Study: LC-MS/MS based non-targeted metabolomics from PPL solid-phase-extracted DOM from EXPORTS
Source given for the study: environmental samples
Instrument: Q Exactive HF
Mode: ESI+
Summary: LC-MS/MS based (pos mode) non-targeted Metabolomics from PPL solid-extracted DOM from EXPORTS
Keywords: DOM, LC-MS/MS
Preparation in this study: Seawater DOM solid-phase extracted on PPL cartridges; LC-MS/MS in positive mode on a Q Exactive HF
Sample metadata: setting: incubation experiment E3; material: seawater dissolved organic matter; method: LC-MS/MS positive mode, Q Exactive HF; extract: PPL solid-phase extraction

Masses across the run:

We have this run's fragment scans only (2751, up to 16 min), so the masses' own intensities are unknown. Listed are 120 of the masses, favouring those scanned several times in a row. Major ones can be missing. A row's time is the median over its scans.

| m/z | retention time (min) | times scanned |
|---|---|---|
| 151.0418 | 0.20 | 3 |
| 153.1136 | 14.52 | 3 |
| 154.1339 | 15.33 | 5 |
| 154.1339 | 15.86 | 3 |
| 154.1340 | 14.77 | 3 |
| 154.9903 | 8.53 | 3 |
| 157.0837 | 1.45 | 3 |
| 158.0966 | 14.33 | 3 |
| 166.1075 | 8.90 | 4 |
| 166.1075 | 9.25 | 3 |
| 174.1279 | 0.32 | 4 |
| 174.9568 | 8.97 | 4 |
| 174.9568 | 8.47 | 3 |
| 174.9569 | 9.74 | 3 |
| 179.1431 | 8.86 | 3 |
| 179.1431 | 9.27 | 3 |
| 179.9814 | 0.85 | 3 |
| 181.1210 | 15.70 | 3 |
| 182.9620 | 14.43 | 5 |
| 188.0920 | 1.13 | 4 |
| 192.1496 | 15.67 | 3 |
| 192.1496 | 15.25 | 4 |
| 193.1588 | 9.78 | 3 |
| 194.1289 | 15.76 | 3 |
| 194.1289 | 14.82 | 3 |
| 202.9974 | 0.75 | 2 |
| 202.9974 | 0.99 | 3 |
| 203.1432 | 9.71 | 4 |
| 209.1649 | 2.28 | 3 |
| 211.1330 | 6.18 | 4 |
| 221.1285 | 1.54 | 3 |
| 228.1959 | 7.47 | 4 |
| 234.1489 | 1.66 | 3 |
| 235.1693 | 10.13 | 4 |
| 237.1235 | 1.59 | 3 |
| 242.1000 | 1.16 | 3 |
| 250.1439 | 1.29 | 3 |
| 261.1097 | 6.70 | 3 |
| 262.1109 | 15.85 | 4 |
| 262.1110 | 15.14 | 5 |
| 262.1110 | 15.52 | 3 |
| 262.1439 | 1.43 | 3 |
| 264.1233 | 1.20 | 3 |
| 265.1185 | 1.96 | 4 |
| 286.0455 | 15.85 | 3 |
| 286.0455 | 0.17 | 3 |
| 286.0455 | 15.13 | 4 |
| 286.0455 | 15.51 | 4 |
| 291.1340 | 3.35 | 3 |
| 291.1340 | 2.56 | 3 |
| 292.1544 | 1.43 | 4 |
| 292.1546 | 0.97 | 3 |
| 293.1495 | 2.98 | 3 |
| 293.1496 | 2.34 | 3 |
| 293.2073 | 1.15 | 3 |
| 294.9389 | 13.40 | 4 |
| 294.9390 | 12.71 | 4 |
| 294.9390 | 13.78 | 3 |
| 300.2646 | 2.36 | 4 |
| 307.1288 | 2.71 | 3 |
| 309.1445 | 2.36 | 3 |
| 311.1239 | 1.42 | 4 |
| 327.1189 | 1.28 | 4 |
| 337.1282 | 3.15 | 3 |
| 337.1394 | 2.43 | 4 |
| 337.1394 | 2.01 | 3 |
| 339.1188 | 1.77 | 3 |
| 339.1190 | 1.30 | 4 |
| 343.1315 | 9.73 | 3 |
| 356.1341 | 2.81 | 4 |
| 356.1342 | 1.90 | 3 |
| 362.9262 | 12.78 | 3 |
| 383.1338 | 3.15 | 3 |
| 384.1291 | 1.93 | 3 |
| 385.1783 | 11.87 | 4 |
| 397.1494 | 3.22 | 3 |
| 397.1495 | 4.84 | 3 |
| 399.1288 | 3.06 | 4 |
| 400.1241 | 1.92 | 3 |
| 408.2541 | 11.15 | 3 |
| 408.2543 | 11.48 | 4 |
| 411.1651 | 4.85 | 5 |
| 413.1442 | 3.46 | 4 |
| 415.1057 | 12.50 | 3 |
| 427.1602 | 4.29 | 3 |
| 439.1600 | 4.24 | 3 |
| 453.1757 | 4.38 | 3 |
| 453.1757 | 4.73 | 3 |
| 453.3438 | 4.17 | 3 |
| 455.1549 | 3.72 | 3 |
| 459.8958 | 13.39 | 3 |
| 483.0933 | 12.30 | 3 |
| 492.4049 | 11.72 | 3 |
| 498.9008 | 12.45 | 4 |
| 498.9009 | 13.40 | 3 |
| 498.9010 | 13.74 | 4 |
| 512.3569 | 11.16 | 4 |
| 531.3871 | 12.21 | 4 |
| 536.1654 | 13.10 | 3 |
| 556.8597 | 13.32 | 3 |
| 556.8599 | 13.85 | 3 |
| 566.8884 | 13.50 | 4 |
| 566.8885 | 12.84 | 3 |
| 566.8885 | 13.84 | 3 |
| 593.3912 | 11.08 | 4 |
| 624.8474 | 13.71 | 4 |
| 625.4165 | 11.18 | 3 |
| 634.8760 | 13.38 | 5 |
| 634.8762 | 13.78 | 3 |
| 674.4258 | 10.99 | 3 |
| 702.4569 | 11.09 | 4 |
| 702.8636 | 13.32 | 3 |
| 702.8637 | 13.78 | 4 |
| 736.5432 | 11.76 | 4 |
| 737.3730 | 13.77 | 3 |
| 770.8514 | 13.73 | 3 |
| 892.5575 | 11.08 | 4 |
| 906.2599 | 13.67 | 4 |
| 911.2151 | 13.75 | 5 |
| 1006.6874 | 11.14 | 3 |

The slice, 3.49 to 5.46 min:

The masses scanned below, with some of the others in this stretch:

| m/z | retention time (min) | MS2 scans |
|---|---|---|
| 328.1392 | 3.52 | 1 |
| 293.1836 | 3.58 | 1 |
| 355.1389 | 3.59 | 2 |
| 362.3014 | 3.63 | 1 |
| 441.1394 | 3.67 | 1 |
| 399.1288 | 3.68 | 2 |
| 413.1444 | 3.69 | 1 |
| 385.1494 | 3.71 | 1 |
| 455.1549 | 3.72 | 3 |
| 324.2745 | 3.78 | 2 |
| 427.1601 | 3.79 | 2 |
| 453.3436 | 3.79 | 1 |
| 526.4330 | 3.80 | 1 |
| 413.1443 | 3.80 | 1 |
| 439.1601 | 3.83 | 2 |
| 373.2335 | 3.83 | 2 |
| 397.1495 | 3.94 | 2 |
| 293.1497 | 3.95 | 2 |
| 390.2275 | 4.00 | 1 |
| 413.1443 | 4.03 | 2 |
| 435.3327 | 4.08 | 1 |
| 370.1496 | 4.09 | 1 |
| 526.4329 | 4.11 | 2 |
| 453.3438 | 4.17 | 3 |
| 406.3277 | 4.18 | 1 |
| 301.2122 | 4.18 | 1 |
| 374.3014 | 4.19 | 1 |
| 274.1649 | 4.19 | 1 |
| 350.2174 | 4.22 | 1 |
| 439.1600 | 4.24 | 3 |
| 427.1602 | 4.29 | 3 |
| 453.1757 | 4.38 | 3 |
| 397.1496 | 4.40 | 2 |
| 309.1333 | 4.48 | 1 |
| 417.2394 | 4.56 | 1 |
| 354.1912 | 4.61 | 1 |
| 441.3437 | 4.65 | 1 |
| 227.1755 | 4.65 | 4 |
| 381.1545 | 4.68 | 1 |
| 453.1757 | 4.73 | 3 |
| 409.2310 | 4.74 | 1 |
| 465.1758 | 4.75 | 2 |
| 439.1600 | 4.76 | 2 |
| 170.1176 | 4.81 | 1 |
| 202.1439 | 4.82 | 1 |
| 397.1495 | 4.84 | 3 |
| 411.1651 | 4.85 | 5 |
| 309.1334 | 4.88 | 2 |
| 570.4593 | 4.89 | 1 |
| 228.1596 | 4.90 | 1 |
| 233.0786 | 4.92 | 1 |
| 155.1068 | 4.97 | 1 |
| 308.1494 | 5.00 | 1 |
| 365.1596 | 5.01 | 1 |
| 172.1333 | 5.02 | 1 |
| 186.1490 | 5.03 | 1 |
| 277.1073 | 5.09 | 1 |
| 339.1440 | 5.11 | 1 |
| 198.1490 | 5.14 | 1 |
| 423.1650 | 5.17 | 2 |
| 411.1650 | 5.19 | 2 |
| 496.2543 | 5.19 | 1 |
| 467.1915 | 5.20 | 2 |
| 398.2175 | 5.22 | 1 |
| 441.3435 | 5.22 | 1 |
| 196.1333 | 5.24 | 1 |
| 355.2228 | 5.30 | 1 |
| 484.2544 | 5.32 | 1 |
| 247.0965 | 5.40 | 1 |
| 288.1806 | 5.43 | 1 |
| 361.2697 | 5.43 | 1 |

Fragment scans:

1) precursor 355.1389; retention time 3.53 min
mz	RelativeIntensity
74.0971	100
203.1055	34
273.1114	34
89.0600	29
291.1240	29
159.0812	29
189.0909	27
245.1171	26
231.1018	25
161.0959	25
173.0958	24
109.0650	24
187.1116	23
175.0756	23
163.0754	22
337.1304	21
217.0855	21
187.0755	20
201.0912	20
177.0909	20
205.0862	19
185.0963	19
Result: Likely formula C17H22O8 ([M+H]+, ion C17H23O8+).
Assigned peaks:
291.1240 = C16H19O5+
245.1171 = C15H17O3+
231.1018 = C14H15O3+
205.0862 = C12H13O3+
201.0912 = C13H13O2+
189.0909 = C12H13O2+
187.1116 = C13H15O+
187.0755 = C12H11O2+
185.0963 = C13H13O+
177.0909 = C11H13O2+
175.0756 = C11H11O2+
173.0958 = C12H13O+
163.0754 = C10H11O2+
161.0959 = C11H13O+
159.0812 = C11H11O+
109.0650 = C7H9O+
89.0600 = C4H9O2+

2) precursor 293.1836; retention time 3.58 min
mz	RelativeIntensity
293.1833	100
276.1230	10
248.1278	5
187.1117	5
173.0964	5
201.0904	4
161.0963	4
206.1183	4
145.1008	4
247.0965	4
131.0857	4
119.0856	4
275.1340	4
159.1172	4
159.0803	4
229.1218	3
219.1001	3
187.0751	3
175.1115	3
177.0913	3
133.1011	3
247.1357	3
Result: No annotation.

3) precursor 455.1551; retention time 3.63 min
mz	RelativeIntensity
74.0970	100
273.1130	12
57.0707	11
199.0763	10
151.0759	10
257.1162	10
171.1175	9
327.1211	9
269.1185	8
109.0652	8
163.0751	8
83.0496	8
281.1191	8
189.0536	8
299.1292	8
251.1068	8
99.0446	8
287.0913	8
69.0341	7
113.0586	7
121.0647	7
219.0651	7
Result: Ion formula probably C21H27O11+. Another ion of the same compound would help confirm this. Some main peaks are unassigned, so the spectrum may be mixed.

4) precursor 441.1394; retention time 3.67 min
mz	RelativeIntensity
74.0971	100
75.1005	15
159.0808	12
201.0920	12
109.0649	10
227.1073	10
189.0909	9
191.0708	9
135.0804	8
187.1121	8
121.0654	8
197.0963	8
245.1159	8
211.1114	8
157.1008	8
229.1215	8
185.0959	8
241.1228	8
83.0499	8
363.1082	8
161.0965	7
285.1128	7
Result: By mass alone: 135.0804 C9H11O+, 121.0654 C8H9O+, 109.0649 C7H9O+, 83.0499 C5H7O+, 74.0971 C4H12N+.

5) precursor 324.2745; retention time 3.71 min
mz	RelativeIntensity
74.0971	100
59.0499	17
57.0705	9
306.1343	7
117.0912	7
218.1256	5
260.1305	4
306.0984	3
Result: Ion formula probably C16H38NO5+.
Assigned peaks:
117.0912 = C6H13O2+
59.0499 = C3H7O+
57.0705 = C4H9+

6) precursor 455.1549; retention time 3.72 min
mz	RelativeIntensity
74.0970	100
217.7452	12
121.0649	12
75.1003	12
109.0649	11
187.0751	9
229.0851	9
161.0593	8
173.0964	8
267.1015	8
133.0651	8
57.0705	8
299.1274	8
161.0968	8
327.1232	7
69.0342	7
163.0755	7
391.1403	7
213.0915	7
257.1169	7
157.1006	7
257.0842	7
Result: Ion formula probably C21H27O11+. Some main peaks are unassigned, so the spectrum may be mixed.

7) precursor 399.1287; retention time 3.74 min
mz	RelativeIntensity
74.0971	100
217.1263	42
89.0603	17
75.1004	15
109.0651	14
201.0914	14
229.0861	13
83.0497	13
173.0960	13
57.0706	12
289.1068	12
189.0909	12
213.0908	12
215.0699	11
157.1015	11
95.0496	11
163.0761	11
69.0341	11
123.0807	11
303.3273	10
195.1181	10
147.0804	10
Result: Ion formula probably C18H23O10+. This scan alone may not settle the call.
Assigned peaks:
229.0861 = C14H13O3+
213.0908 = C14H13O2+
201.0914 = C13H13O2+
195.1181 = C15H15+
189.0909 = C12H13O2+
173.0960 = C12H13O+
163.0761 = C10H11O2+
157.1015 = C12H13+
147.0804 = C10H11O+
123.0807 = C8H11O+
109.0651 = C7H9O+
95.0496 = C6H7O+
89.0603 = C4H9O2+
83.0497 = C5H7O+
69.0341 = C4H5O+
57.0706 = C4H9+

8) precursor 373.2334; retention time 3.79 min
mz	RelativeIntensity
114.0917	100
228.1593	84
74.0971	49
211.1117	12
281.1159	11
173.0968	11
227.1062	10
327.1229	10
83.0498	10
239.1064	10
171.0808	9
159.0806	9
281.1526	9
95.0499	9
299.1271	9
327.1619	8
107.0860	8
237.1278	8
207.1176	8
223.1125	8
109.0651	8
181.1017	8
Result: Likely formula C18H32N2O6 ([M+H]+, ion C18H33N2O6+).
Assigned peaks:
228.1593 = C12H22NO3+
211.1117 = C15H15O+
181.1017 = C14H13+
173.0968 = C12H13O+
171.0808 = C12H11O+
159.0806 = C11H11O+
114.0917 = C6H12NO+
109.0651 = C7H9O+
107.0860 = C8H11+
95.0499 = C6H7O+
83.0498 = C5H7O+
74.0971 = C4H12N+
Ranked candidates for C18H32N2O6 [M+H]+:
0.10 O=C(O)CCCCCNC(=O)CCCCC(=O)NCCCCCC(=O)O
0.90 other

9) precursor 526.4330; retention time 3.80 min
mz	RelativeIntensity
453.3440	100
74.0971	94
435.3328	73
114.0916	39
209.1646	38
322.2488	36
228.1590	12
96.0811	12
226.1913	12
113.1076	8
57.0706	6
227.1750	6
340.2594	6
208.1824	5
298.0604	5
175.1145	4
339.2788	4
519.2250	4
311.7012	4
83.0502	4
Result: By mass alone: 114.0916 C6H12NO+, 113.1076 C6H13N2+, 96.0811 C6H10N+, 74.0971 C4H12N+.

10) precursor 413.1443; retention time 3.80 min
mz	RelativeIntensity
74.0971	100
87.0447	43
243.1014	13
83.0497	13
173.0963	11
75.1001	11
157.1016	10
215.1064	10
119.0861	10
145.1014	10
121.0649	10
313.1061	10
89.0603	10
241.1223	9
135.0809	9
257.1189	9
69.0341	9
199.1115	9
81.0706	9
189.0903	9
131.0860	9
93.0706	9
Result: Ion formula probably C19H25O10+.
Assigned peaks:
257.1189 = C16H17O3+
243.1014 = C15H15O3+
241.1223 = C16H17O2+
215.1064 = C14H15O2+
199.1115 = C14H15O+
173.0963 = C12H13O+
157.1016 = C12H13+
145.1014 = C11H13+
135.0809 = C9H11O+
131.0860 = C10H11+
121.0649 = C8H9O+
119.0861 = C9H11+
93.0706 = C7H9+
89.0603 = C4H9O2+
87.0447 = C4H7O2+
83.0497 = C5H7O+
81.0706 = C6H9+
69.0341 = C4H5O+

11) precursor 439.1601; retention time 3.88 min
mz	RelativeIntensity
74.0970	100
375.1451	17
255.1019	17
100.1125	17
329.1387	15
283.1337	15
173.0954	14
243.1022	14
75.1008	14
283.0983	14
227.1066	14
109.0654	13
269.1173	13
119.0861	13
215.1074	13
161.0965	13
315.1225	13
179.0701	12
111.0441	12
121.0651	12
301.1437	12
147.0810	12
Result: Ion formula probably C21H27O10+.
Assigned peaks:
375.1451 = C20H23O7+
329.1387 = C19H21O5+
301.1437 = C18H21O4+
283.1337 = C18H19O3+
269.1173 = C17H17O3+
255.1019 = C16H15O3+
243.1022 = C15H15O3+
227.1066 = C15H15O2+
215.1074 = C14H15O2+
179.0701 = C10H11O3+
161.0965 = C11H13O+
147.0810 = C10H11O+
121.0651 = C8H9O+
119.0861 = C9H11+
111.0441 = C6H7O2+
109.0654 = C7H9O+

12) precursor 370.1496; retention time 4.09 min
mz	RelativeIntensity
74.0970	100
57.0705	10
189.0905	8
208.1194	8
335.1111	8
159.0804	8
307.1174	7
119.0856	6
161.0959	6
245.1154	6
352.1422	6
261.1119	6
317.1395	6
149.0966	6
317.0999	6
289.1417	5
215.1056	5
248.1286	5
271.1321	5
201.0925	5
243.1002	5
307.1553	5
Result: By mass alone: 159.0804 C11H11O+, 149.0966 C10H13O+, 119.0856 C9H11+, 74.0970 C4H12N+, 57.0705 C4H9+.

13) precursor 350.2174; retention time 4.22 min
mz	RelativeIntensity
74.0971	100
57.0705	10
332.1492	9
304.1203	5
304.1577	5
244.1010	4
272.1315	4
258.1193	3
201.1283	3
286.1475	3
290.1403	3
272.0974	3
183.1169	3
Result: By mass alone: 74.0971 C4H12N+, 57.0705 C4H9+. Ranked ion formulas (unconfirmed): C16H32NO7+, score 0.61.

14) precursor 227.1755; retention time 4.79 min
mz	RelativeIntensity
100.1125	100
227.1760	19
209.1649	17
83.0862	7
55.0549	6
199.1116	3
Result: Tentatively 1,8-diazacyclotetradecane-2,7-dione, O=C1CCCCC(=O)NCCCCCCN1 (C12H22N2O2, [M+H]+).
Assigned peaks:
227.1760 = precursor
209.1649 = C12H21N2O+
100.1125 = C6H14N+
83.0862 = C6H11+
55.0549 = C4H7+
Ranked candidates for C12H22N2O2 [M+H]+:
0.63 1,8-diazacyclotetradecane-2,7-dione, O=C1CCCCC(=O)NCCCCCCN1
0.37 other

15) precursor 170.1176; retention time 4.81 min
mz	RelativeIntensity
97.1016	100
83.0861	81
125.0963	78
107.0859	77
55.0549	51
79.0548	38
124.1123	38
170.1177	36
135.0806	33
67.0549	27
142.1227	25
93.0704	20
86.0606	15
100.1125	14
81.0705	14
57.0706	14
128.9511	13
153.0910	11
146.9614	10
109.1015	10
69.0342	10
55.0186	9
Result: Level 3: related to the [M+H-H2O]+ ion of Azelaic acid, O=C(O)CCCCCCCC(=O)O, with +HN -O (-0.9840 Da). That gives C9H16NO2+. Treat the relationship as a lead only.
Assigned peaks:
170.1177 = precursor
135.0806 = C9H11O+
125.0963 = C8H13O+
124.1123 = C8H14N+
107.0859 = C8H11+
100.1125 = C6H14N+
97.1016 = C7H13+
93.0704 = C7H9+
86.0606 = C4H8NO+
83.0861 = C6H11+
81.0705 = C6H9+
79.0548 = C6H7+
69.0342 = C4H5O+
67.0549 = C5H7+
55.0549 = C4H7+
55.0186 = C3H3O+

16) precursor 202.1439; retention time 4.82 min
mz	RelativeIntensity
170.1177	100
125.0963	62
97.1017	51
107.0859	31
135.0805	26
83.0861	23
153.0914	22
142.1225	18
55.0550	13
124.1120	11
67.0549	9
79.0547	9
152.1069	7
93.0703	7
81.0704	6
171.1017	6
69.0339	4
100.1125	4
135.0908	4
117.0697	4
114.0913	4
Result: Likely formula C10H19NO3 ([M+H]+, ion C10H20NO3+). Class: Fatty Acyls.
Assigned peaks:
171.1017 = C9H15O3+
170.1177 = C9H16NO2+
153.0914 = C9H13O2+
152.1069 = C9H14NO+
142.1225 = C8H16NO+
135.0805 = C9H11O+
125.0963 = C8H13O+
124.1120 = C8H14N+
107.0859 = C8H11+
100.1125 = C6H14N+
97.1017 = C7H13+
93.0703 = C7H9+
83.0861 = C6H11+
81.0704 = C6H9+
79.0547 = C6H7+
69.0339 = C4H5O+
67.0549 = C5H7+
55.0550 = C4H7+
Ranked candidates for C10H19NO3 [M+H]+:
0.42 methyl 9-amino-9-oxononanoate, COC(=O)CCCCCCCC(N)=O
0.03 10-amino-10-oxodecanoic acid, NC(=O)CCCCCCCCC(=O)O
0.03 8-amino-3,6-dimethyl-8-oxooctanoic acid, CC(CCC(C)CC(=O)O)CC(N)=O
0.52 other

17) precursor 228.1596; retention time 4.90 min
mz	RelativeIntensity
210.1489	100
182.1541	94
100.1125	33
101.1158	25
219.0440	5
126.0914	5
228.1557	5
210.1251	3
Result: Likely formula C12H21NO3 ([M+H]+, ion C12H22NO3+).
Assigned peaks:
210.1489 = C12H20NO2+
182.1541 = C11H20NO+
126.0914 = C7H12NO+
100.1125 = C6H14N+

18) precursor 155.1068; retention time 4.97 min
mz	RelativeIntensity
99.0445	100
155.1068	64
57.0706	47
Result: Likely formula C9H14O2 ([M+H]+, ion C9H15O2+).
Assigned peaks:
155.1068 = precursor
99.0445 = C5H7O2+
57.0706 = C4H9+

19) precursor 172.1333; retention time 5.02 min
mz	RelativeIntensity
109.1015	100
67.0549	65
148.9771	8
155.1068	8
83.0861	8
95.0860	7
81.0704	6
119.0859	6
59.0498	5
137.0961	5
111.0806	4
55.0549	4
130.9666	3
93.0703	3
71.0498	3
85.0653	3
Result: Elutes with scan 18, and together they fit one molecule, C9H14O2, as [M+H]+ there and [M+NH4]+ here. That would make the ion C9H18NO2+.
Assigned peaks:
155.1068 = C9H15O2+
137.0961 = C9H13O+
119.0859 = C9H11+
111.0806 = C7H11O+
109.1015 = C8H13+
95.0860 = C7H11+
83.0861 = C6H11+
81.0704 = C6H9+
67.0549 = C5H7+
59.0498 = C3H7O+
55.0549 = C4H7+

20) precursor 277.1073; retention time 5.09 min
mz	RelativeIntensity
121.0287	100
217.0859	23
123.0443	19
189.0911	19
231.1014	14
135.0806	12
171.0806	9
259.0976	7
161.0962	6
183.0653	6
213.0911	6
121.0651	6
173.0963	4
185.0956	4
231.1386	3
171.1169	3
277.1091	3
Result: Likely formula C15H16O5 ([M+H]+, ion C15H17O5+).
Assigned peaks:
277.1091 = precursor
259.0976 = C15H15O4+
231.1014 = C14H15O3+
217.0859 = C13H13O3+
213.0911 = C14H13O2+
189.0911 = C12H13O2+
183.0653 = C9H11O4+
173.0963 = C12H13O+
171.0806 = C12H11O+
161.0962 = C11H13O+
135.0806 = C9H11O+
123.0443 = C7H7O2+
121.0651 = C8H9O+
121.0287 = C7H5O2+

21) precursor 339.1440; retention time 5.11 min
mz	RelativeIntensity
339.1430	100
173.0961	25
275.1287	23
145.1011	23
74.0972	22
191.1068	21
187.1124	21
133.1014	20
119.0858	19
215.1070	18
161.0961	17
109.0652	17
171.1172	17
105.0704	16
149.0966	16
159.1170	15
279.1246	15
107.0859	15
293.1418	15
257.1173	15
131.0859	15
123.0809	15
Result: Likely formula C17H22O7 ([M+H]+, ion C17H23O7+).
Assigned peaks:
339.1430 = precursor
279.1246 = C15H19O5+
275.1287 = C16H19O4+
257.1173 = C16H17O3+
215.1070 = C14H15O2+
191.1068 = C12H15O2+
187.1124 = C13H15O+
173.0961 = C12H13O+
171.1172 = C13H15+
161.0961 = C11H13O+
159.1170 = C12H15+
149.0966 = C10H13O+
145.1011 = C11H13+
133.1014 = C10H13+
131.0859 = C10H11+
123.0809 = C8H11O+
119.0858 = C9H11+
109.0652 = C7H9O+
107.0859 = C8H11+
105.0704 = C8H9+

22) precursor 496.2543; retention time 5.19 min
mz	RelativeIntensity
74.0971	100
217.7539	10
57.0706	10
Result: Ion formula probably C25H38NO9+. Class: Carboxylic acids and derivatives.
Assigned peaks:
74.0971 = C4H12N+
57.0706 = C4H9+

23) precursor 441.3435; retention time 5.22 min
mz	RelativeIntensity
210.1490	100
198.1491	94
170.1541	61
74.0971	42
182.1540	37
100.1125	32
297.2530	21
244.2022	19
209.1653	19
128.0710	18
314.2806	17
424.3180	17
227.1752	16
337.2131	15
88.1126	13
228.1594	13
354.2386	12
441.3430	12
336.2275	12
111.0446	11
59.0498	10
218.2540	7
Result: Likely formula C23H44N4O4 ([M+H]+, ion C23H45N4O4+).
Assigned peaks:
441.3430 = precursor
424.3180 = C23H42N3O4+
314.2806 = C17H36N3O2+
244.2022 = C12H26N3O2+
228.1594 = C12H22NO3+
227.1752 = C12H23N2O2+
210.1490 = C12H20NO2+
209.1653 = C12H21N2O+
198.1491 = C11H20NO2+
182.1540 = C11H20NO+
170.1541 = C10H20NO+
128.0710 = C6H10NO2+
111.0446 = C6H7O2+
100.1125 = C6H14N+
88.1126 = C5H14N+
74.0971 = C4H12N+
59.0498 = C3H7O+

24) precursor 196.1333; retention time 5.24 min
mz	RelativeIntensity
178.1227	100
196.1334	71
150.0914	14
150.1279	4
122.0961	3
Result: Ion formula C11H18NO2+; adduct and structure open. Possibly formed in the source.
Assigned peaks:
196.1334 = precursor
178.1227 = C11H16NO+
150.0914 = C9H12NO+

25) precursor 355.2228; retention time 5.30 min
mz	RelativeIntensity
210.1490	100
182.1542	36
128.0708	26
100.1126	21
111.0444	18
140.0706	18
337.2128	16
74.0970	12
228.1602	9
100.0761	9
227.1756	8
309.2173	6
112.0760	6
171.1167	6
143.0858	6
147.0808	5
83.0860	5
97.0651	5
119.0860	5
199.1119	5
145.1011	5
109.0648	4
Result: Ion formula C18H31N2O5+; adduct and structure open.
Assigned peaks:
337.2128 = C18H29N2O4+
309.2173 = C17H29N2O3+
228.1602 = C12H22NO3+
227.1756 = C12H23N2O2+
210.1490 = C12H20NO2+
182.1542 = C11H20NO+
171.1167 = C13H15+
147.0808 = C10H11O+
145.1011 = C11H13+
143.0858 = C11H11+
140.0706 = C7H10NO2+
128.0708 = C6H10NO2+
119.0860 = C9H11+
112.0760 = C6H10NO+
111.0444 = C6H7O2+
109.0648 = C7H9O+
100.1126 = C6H14N+
100.0761 = C5H10NO+
97.0651 = C6H9O+
83.0860 = C6H11+
74.0970 = C4H12N+
Ranked candidates:
0.16 O=C(O)CCCCC(=O)NCCCCCCNC(=O)CCCCC(=O)O as [M+H-H2O]+
0.05 O=C1CCCCC(=O)OC(=O)CCCCC(=O)NCCCCCCN1 as [M+H]+ (in silico)
0.79 other

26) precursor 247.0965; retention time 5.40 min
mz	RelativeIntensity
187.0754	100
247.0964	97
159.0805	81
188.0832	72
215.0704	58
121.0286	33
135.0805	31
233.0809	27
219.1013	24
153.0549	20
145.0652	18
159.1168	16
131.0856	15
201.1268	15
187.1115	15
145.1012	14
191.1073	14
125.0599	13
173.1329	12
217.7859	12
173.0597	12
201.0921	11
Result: Ion formula C14H15O4+; adduct and structure open.
Assigned peaks:
247.0964 = precursor
233.0809 = C13H13O4+
219.1013 = C13H15O3+
215.0704 = C13H11O3+
201.0921 = C13H13O2+
191.1073 = C12H15O2+
188.0832 = C12H12O2+•
187.0754 = C12H11O2+
173.0597 = C11H9O2+
159.1168 = C12H15+
159.0805 = C11H11O+
153.0549 = C8H9O3+
145.1012 = C11H13+
145.0652 = C10H9O+
135.0805 = C9H11O+
131.0856 = C10H11+
125.0599 = C7H9O2+
121.0286 = C7H5O2+

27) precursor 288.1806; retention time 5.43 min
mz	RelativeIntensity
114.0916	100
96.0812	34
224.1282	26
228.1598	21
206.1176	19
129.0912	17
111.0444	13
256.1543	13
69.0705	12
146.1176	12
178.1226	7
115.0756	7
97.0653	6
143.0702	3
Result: Likely formula C14H25NO5 ([M+H]+, ion C14H26NO5+). Class: Fatty Acyls.
Assigned peaks:
256.1543 = C13H22NO4+
228.1598 = C12H22NO3+
224.1282 = C12H18NO3+
206.1176 = C12H16NO2+
178.1226 = C11H16NO+
146.1176 = C7H16NO2+
129.0912 = C7H13O2+
115.0756 = C6H11O2+
114.0916 = C6H12NO+
111.0444 = C6H7O2+
97.0653 = C6H9O+
96.0812 = C6H10N+
69.0705 = C5H9+
Ranked candidates for C14H25NO5 [M+H]+:
0.10 COC(=O)CCCCCNC(=O)CCCCCC(=O)O (in silico)
0.05 COC(=O)CCCCCNC(=O)CCCCC(=O)OC (in silico)
0.85 other

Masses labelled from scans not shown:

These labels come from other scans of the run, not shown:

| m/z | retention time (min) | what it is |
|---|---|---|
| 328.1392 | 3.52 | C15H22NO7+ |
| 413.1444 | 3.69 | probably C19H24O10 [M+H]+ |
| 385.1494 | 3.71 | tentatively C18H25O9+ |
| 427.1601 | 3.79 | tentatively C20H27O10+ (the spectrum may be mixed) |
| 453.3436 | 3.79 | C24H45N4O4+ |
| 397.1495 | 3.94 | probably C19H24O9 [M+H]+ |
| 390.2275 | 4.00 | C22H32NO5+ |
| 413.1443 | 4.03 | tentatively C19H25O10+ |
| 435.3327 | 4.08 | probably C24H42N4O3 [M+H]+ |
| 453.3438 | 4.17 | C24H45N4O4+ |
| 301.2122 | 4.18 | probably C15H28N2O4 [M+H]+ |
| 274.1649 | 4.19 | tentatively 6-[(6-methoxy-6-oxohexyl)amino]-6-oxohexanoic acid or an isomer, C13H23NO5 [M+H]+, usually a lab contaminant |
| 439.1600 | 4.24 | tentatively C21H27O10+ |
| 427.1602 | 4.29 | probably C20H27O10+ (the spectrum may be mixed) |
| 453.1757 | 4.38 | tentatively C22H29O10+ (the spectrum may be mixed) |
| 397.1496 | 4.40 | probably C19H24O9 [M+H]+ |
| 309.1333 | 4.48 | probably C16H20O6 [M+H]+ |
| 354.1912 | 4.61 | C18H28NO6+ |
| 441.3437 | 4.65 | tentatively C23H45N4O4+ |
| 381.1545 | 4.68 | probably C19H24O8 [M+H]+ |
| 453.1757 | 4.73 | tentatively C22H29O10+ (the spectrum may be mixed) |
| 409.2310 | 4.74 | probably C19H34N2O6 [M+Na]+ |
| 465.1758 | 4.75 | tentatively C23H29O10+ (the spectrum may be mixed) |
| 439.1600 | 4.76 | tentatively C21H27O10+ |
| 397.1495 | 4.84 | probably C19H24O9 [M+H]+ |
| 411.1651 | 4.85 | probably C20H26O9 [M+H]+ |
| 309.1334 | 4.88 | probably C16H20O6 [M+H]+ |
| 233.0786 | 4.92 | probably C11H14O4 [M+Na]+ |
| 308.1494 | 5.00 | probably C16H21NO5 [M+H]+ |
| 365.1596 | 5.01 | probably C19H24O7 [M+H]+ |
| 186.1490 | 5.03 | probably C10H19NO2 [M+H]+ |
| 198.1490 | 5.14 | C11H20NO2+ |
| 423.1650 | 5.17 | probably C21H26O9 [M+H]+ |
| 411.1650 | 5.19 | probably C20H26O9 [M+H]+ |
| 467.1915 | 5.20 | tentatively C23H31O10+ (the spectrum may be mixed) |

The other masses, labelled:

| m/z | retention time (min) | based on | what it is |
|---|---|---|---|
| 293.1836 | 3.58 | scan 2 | unassigned |
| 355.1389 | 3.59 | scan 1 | probably C17H22O8 [M+H]+ |
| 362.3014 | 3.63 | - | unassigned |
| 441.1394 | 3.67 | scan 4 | unassigned |
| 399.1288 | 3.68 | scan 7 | tentatively C18H23O10+ |
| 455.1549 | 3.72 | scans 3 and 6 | tentatively C21H27O11+ (the spectrum may be mixed) |
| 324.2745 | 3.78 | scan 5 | tentatively C16H38NO5+ |
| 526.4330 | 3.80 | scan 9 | unassigned |
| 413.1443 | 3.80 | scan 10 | tentatively C19H25O10+ |
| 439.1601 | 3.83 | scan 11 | tentatively C21H27O10+ |
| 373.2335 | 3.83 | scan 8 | probably C18H32N2O6 [M+H]+ |
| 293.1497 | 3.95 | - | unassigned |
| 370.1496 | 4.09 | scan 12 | unassigned |
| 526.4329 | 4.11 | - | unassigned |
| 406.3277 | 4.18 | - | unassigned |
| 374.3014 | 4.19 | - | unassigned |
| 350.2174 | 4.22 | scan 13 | unassigned |
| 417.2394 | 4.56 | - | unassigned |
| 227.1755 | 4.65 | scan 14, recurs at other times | tentatively 1,8-diazacyclotetradecane-2,7-dione, C12H22N2O2 [M+H]+, usually a lab contaminant (perhaps background, or a peak's tail) |
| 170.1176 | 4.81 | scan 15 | C9H16NO2+ |
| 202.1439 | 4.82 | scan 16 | probably C10H19NO3 [M+H]+ |
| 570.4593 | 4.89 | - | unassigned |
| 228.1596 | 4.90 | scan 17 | probably C12H21NO3 [M+H]+ |
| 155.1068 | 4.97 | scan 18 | probably C9H14O2 [M+H]+ |
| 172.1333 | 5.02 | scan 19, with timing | probably [M+NH4]+ of the molecule that gives 155.1068 (C9H14O2) |
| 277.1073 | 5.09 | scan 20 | probably C15H16O5 [M+H]+ |
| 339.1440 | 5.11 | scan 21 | probably C17H22O7 [M+H]+ |
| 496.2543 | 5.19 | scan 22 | tentatively C25H38NO9+ |
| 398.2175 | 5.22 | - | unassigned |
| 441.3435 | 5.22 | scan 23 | probably C23H44N4O4 [M+H]+ |
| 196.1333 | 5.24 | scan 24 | C11H18NO2+ |
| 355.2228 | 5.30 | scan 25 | C18H31N2O5+ |
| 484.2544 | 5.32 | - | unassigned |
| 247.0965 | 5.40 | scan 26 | C14H15O4+ |
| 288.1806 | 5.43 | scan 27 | probably C14H25NO5 [M+H]+ |
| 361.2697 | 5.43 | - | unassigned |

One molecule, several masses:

- At 4.97 min, 2 masses probably come from one molecule, C9H14O2: 155.1068 [M+H]+ and 172.1333 [M+NH4]+.